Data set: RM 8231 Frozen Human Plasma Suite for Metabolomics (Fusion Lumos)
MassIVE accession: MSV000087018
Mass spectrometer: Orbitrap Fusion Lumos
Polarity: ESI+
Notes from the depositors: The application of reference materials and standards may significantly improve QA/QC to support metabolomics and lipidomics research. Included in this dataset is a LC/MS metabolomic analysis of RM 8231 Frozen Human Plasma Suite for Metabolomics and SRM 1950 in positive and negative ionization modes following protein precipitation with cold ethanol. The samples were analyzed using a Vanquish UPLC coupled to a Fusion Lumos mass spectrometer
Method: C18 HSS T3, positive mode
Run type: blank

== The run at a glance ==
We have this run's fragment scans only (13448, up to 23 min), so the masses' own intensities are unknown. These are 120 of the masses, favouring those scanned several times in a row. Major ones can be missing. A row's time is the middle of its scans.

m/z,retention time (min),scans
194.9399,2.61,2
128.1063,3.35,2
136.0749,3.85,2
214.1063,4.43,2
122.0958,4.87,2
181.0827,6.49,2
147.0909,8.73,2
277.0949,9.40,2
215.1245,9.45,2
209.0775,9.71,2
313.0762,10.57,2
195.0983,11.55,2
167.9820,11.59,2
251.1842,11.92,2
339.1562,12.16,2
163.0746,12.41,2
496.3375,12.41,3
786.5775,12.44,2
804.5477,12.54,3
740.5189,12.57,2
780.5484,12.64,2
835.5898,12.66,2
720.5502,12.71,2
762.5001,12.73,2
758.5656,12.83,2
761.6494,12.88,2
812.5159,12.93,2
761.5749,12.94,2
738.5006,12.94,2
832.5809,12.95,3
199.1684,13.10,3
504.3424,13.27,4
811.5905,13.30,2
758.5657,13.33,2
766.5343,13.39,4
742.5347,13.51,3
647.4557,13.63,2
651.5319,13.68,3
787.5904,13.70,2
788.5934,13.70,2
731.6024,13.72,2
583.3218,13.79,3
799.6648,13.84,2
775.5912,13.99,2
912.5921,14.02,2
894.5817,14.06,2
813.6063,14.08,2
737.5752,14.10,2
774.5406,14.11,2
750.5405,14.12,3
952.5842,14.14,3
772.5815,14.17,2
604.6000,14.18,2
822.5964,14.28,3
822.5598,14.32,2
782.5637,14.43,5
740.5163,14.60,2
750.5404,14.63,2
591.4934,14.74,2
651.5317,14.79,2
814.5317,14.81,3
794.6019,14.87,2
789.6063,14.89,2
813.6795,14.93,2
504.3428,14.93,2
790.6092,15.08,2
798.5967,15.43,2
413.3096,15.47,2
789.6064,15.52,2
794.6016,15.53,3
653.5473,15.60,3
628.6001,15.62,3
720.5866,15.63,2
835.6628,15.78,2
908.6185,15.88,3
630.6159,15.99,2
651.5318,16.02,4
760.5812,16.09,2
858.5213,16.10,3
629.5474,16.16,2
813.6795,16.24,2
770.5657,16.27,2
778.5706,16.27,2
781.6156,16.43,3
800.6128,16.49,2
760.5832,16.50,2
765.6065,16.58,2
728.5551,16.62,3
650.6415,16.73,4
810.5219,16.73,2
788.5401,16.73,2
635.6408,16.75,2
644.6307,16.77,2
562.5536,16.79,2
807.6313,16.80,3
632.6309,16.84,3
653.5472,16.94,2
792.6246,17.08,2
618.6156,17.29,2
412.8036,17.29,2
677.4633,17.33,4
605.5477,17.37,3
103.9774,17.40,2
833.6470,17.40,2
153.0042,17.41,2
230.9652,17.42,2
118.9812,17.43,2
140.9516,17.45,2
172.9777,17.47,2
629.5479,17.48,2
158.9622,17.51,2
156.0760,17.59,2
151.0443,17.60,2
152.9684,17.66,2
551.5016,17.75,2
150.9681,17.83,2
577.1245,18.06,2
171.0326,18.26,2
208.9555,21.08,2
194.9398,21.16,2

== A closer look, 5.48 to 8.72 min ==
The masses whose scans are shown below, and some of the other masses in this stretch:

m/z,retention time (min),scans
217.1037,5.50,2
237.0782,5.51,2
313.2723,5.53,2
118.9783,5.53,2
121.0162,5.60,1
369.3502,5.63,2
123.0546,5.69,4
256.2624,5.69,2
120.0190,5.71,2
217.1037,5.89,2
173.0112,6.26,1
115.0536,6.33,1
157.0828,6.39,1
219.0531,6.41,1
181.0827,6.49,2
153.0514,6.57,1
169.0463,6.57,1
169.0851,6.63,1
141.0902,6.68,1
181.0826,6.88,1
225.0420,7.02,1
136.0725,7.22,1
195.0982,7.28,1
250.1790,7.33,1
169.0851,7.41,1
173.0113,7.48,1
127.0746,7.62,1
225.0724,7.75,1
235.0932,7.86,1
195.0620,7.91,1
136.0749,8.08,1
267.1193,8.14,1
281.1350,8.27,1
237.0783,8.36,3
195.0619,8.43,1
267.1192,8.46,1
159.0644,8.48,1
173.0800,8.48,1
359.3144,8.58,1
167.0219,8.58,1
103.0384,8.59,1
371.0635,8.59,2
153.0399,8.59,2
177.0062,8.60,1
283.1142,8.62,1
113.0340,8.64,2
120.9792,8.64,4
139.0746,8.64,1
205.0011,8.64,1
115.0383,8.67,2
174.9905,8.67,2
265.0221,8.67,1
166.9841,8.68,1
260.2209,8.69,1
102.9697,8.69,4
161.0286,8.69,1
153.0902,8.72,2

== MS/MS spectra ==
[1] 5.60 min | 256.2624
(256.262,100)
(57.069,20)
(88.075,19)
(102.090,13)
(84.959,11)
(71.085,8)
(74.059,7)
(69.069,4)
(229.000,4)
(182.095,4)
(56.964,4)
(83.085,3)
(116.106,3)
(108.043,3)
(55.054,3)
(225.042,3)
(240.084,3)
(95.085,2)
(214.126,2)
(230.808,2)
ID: [M+H]+ of C16H33NO; probably Palmitamide, CCCCCCCCCCCCCCCC(N)=O or a near isomer. Class: Fatty Acyls.
Annotated peaks:
- 55.054: C4H7+
- 57.069: C4H9+
- 69.069: C5H9+
- 71.085: C5H11+
- 74.059: C3H8NO+
- 83.085: C6H11+
- 88.075: C4H10NO+
- 95.085: C7H11+
- 102.090: C5H12NO+
- 116.106: C6H14NO+
- 256.262: C16H34NO+ precursor
Structure candidates for C16H33NO [M+H]+, most likely first:
- Palmitamide, CCCCCCCCCCCCCCCC(N)=O (0.44)
- something else (0.56)

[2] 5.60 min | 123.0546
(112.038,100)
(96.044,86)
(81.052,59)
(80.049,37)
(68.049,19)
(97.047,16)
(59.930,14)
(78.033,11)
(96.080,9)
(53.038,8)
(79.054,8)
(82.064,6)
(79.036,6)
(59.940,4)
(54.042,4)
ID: C6H7N2O+; most likely C6H6N2O as [M+H]+. No structure assigned. Some main peaks are unassigned, so the spectrum may be mixed.

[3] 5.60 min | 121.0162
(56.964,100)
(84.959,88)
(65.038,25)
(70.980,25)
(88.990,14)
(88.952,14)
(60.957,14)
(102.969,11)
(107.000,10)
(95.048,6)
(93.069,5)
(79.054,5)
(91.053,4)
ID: Reads as calcium adduct ion (CaC2H9O3+).

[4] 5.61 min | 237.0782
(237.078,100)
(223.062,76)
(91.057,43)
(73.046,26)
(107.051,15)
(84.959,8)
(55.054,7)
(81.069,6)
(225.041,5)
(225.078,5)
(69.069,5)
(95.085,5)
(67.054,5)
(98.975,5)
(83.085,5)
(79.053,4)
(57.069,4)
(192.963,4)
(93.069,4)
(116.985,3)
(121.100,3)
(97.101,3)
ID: Likely siloxane background ion.

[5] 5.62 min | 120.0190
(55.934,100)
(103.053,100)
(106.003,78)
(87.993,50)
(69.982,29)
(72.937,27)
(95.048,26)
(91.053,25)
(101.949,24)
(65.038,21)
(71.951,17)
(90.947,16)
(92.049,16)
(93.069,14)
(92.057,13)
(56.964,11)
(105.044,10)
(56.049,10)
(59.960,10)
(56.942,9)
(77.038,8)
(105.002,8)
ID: Tentative composition C5H2N3O+. Another ion of the same compound would help confirm this. Some main peaks are unassigned, so the spectrum may be mixed.

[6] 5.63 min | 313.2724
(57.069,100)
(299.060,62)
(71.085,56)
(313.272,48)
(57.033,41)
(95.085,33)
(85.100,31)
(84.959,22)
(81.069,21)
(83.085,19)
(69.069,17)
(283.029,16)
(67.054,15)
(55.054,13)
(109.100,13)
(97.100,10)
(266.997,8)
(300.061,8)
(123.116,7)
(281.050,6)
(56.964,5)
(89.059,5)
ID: Tentatively the lipid MG 16:0 (C19H38O4, [M+H-H2O]+).
Annotated peaks:
- 55.054: C4H7+
- 57.033: C3H5O+
- 57.069: C4H9+
- 67.054: C5H7+
- 69.069: C5H9+
- 71.085: C5H11+
- 81.069: C6H9+
- 83.085: C6H11+
- 85.100: C6H13+
- 95.085: C7H11+
- 97.100: C7H13+
- 109.100: C8H13+
- 123.116: C9H15+
- 313.272: C19H37O3+ precursor

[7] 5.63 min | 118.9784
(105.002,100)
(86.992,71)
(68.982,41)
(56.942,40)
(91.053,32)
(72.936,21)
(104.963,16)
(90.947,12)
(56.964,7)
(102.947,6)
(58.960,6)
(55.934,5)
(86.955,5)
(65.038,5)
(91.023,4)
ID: Reads as iron adduct ion (FeC2H7O2+).

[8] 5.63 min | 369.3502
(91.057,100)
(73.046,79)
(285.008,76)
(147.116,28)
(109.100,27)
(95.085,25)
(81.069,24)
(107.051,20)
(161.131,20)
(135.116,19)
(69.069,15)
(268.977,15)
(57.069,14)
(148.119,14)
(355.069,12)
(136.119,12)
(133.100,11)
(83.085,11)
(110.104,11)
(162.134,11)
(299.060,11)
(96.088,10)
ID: The ion is C27H45+. A better scan would help confirm this. Some main peaks are unassigned, so the spectrum may be mixed.

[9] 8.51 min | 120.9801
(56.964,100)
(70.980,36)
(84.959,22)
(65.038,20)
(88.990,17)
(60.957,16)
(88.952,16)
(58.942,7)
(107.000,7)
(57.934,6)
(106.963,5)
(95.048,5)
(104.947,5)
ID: Likely inorganic or metal-containing ion.

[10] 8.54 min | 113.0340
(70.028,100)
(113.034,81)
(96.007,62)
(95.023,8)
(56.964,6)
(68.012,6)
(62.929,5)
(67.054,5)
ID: [M+H]+ of C4H4N2O2; best candidate, uncertain: Uracil, O=c1cc[nH]c(=O)[nH]1. Class: Diazines.
Annotated peaks:
- 68.012: C3H2NO+ (CH3NO lost)
- 70.028: C3H4NO+ (HNCO lost)
- 95.023: C4H3N2O+ (H2O lost)
- 96.007: C4H2NO2+ (NH3 lost)
- 113.034: C4H5N2O2+ precursor
Structure candidates for C4H4N2O2 [M+H]+, most likely first:
- Uracil, O=c1cc[nH]c(=O)[nH]1 (0.61)
- something else (0.39)

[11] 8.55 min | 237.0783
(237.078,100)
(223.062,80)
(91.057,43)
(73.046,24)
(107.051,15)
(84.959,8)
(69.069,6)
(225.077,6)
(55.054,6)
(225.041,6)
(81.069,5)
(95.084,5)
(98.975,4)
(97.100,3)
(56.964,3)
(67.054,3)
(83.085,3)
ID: Likely siloxane background ion.

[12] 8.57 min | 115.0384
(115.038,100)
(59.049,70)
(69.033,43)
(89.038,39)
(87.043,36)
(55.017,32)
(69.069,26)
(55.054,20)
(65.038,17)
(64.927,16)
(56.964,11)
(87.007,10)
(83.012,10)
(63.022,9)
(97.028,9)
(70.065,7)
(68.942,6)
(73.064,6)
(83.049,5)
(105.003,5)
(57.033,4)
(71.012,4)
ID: Neutral losses: CO to 87.043, C2H4 to 87.007, CH2O2 to 69.033, C2H4O2 to 55.017. Small ions: 97.028 C5H5O2+, 87.043 C4H7O2+, 87.007 C3H3O3+, 83.049 C5H7O+, 83.012 C4H3O2+, 71.012 C3H3O2+, 69.033 C4H5O+, 65.038 C5H5+, 63.022 C5H3+, 59.049 C3H7O+, 57.033 C3H5O+, 55.054 C4H7+, 55.017 C3H3O+. Formula: undetermined. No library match.

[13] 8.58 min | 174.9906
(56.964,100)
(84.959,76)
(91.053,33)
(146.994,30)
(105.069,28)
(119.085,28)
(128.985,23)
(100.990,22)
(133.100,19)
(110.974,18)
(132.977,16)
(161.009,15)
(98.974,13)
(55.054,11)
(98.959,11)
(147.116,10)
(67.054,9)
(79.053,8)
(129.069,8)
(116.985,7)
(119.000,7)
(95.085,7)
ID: Neutral losses: CO to 146.994, CH2O2 to 128.985, CH2O2 + H2O to 110.974, C2H2O3 to 100.990. Formula: undetermined. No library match.

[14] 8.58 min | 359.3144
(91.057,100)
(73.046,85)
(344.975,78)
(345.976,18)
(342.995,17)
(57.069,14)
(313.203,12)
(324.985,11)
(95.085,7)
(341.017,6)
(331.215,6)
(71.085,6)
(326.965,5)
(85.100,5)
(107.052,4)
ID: The ion is C21H43O4+. Some main peaks are unassigned, so the spectrum may be mixed.

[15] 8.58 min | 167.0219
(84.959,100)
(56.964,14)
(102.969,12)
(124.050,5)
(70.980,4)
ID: Likely inorganic or metal-containing ion.

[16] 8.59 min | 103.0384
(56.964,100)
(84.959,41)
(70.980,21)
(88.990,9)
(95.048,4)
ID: Tentative composition C4H7O3+. May be an in-source fragment. Some main peaks are unassigned, so the spectrum may be mixed.

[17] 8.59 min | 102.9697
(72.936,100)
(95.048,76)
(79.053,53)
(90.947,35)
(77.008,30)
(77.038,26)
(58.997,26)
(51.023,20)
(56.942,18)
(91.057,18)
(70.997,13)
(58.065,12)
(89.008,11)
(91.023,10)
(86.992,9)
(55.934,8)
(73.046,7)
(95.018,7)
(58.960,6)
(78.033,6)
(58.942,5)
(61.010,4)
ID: Formula: undetermined. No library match.

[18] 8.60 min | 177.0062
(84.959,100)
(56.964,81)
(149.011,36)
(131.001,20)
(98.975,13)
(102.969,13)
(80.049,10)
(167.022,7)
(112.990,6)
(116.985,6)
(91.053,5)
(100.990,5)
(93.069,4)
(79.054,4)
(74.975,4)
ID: Reads as calcium adduct ion (CaC4H9O5+).

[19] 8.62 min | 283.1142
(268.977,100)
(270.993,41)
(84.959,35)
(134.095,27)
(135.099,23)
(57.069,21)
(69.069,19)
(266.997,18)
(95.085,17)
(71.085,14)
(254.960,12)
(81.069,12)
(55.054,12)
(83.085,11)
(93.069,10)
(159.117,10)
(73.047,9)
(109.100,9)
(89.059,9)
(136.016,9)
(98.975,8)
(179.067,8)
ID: Tentative composition C12H20NaO6+. This spectrum alone may not be enough to confirm it.

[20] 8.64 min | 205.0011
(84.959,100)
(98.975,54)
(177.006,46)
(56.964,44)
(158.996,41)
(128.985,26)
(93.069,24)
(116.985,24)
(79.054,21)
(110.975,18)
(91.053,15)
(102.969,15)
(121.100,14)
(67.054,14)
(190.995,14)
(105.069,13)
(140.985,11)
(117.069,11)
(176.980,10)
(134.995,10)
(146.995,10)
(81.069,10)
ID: Reads as calcium adduct ion (CaC5H9O6+).

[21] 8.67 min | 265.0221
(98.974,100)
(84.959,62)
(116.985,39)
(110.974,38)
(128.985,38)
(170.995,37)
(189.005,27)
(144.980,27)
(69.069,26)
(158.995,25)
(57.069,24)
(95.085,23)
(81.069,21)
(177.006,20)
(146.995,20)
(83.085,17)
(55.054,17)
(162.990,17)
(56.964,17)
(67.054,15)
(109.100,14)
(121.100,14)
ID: Reads as calcium adduct ion (CaC7H13O8+). A better scan would help confirm this.

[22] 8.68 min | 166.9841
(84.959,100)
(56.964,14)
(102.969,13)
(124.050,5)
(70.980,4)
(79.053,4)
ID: Likely inorganic or metal-containing ion.

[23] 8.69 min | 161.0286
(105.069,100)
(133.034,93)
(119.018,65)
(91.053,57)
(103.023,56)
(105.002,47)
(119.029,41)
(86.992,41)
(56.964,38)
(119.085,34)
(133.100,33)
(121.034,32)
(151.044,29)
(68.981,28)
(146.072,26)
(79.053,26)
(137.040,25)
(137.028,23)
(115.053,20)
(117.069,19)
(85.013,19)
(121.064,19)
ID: Neutral losses: CO to 133.034, C2H2O to 119.018. Small ions: 115.053 C9H7+. Formula: undetermined. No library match.

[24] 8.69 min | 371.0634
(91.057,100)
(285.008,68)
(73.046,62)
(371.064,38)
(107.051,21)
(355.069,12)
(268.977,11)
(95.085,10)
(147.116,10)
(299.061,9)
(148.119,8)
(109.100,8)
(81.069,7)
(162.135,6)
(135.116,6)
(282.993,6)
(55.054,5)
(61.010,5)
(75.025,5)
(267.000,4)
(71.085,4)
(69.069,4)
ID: Likely siloxane background ion.

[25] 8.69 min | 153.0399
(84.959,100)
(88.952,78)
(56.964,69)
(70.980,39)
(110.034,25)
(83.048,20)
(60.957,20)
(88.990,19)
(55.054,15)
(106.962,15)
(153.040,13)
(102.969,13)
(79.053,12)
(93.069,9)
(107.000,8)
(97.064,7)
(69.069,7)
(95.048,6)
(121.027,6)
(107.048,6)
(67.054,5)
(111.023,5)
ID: C5H5N4O2+; most likely C5H4N4O2 as [M+H]+. No structure assigned. Some main peaks are unassigned, so the spectrum may be mixed.

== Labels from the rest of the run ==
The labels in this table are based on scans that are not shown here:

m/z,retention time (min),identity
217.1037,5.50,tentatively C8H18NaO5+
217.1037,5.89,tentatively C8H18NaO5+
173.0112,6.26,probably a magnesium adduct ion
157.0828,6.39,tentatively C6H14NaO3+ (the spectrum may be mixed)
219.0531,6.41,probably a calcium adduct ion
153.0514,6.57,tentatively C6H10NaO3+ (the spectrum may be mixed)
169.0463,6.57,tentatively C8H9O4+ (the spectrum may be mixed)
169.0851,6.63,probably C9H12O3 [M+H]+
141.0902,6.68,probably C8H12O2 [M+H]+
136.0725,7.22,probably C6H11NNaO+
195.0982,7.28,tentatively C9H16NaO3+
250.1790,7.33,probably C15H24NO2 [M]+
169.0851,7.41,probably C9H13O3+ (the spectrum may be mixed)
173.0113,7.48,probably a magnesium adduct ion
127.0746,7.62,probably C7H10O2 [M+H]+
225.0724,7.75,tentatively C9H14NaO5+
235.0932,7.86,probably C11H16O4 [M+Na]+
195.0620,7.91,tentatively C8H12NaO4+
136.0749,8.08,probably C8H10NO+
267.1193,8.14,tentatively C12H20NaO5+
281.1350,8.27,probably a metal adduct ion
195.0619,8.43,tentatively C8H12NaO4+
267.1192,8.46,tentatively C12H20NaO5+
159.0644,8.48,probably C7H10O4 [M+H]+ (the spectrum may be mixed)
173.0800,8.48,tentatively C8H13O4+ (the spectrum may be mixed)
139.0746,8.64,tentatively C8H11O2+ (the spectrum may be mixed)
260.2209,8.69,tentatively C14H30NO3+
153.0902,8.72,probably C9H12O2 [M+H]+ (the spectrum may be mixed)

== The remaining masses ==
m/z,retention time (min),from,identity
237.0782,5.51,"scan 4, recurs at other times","probably a siloxane background ion (perhaps background, or a peak's tail)"
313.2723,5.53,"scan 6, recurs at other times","tentatively MG 16:0, C19H38O4 [M+H-H2O]+ (perhaps background, or a peak's tail)"
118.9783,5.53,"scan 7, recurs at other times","probably an iron adduct ion (perhaps background, or a peak's tail)"
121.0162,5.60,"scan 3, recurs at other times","probably a calcium adduct ion (perhaps background, or a peak's tail)"
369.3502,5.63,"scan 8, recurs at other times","probably C27H45+ (the spectrum may be mixed) (perhaps background, or a peak's tail)"
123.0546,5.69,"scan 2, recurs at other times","probably C6H6N2O [M+H]+ (the spectrum may be mixed) (perhaps background, or a peak's tail)"
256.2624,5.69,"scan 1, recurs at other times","likely Palmitamide or an isomer, C16H33NO [M+H]+, usually a lab contaminant (perhaps background, or a peak's tail)"
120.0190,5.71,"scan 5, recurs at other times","tentatively C5H2N3O+ (the spectrum may be mixed) (perhaps background, or a peak's tail)"
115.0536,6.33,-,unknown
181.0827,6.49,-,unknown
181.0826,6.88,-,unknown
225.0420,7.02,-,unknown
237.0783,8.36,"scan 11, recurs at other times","probably a siloxane background ion (perhaps background, or a peak's tail)"
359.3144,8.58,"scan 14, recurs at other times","probably C21H43O4+ (the spectrum may be mixed) (perhaps background, or a peak's tail)"
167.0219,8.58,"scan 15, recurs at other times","probably an inorganic or metal-containing ion (perhaps background, or a peak's tail)"
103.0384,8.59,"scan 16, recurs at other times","tentatively C4H7O3+ (the spectrum may be mixed) (perhaps background, or a peak's tail)"
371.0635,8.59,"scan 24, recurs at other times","probably a siloxane background ion (perhaps background, or a peak's tail)"
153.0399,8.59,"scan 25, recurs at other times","probably C5H4N4O2 [M+H]+ (the spectrum may be mixed) (perhaps background, or a peak's tail)"
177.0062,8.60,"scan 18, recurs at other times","probably a calcium adduct ion (perhaps background, or a peak's tail)"
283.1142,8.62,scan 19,tentatively C12H20NaO6+
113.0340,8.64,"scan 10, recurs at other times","tentatively Uracil, C4H4N2O2 [M+H]+ (perhaps background, or a peak's tail)"
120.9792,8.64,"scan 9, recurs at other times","probably an inorganic or metal-containing ion (perhaps background, or a peak's tail)"
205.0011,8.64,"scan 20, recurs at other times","probably a calcium adduct ion (perhaps background, or a peak's tail)"
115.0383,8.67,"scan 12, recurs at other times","unknown (perhaps background, or a peak's tail)"
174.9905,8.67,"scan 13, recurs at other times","unknown (perhaps background, or a peak's tail)"
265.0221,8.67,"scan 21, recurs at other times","probably a calcium adduct ion (perhaps background, or a peak's tail)"
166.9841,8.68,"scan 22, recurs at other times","probably an inorganic or metal-containing ion (perhaps background, or a peak's tail)"
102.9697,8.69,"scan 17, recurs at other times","unknown (perhaps background, or a peak's tail)"
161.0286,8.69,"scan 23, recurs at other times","unknown (perhaps background, or a peak's tail)"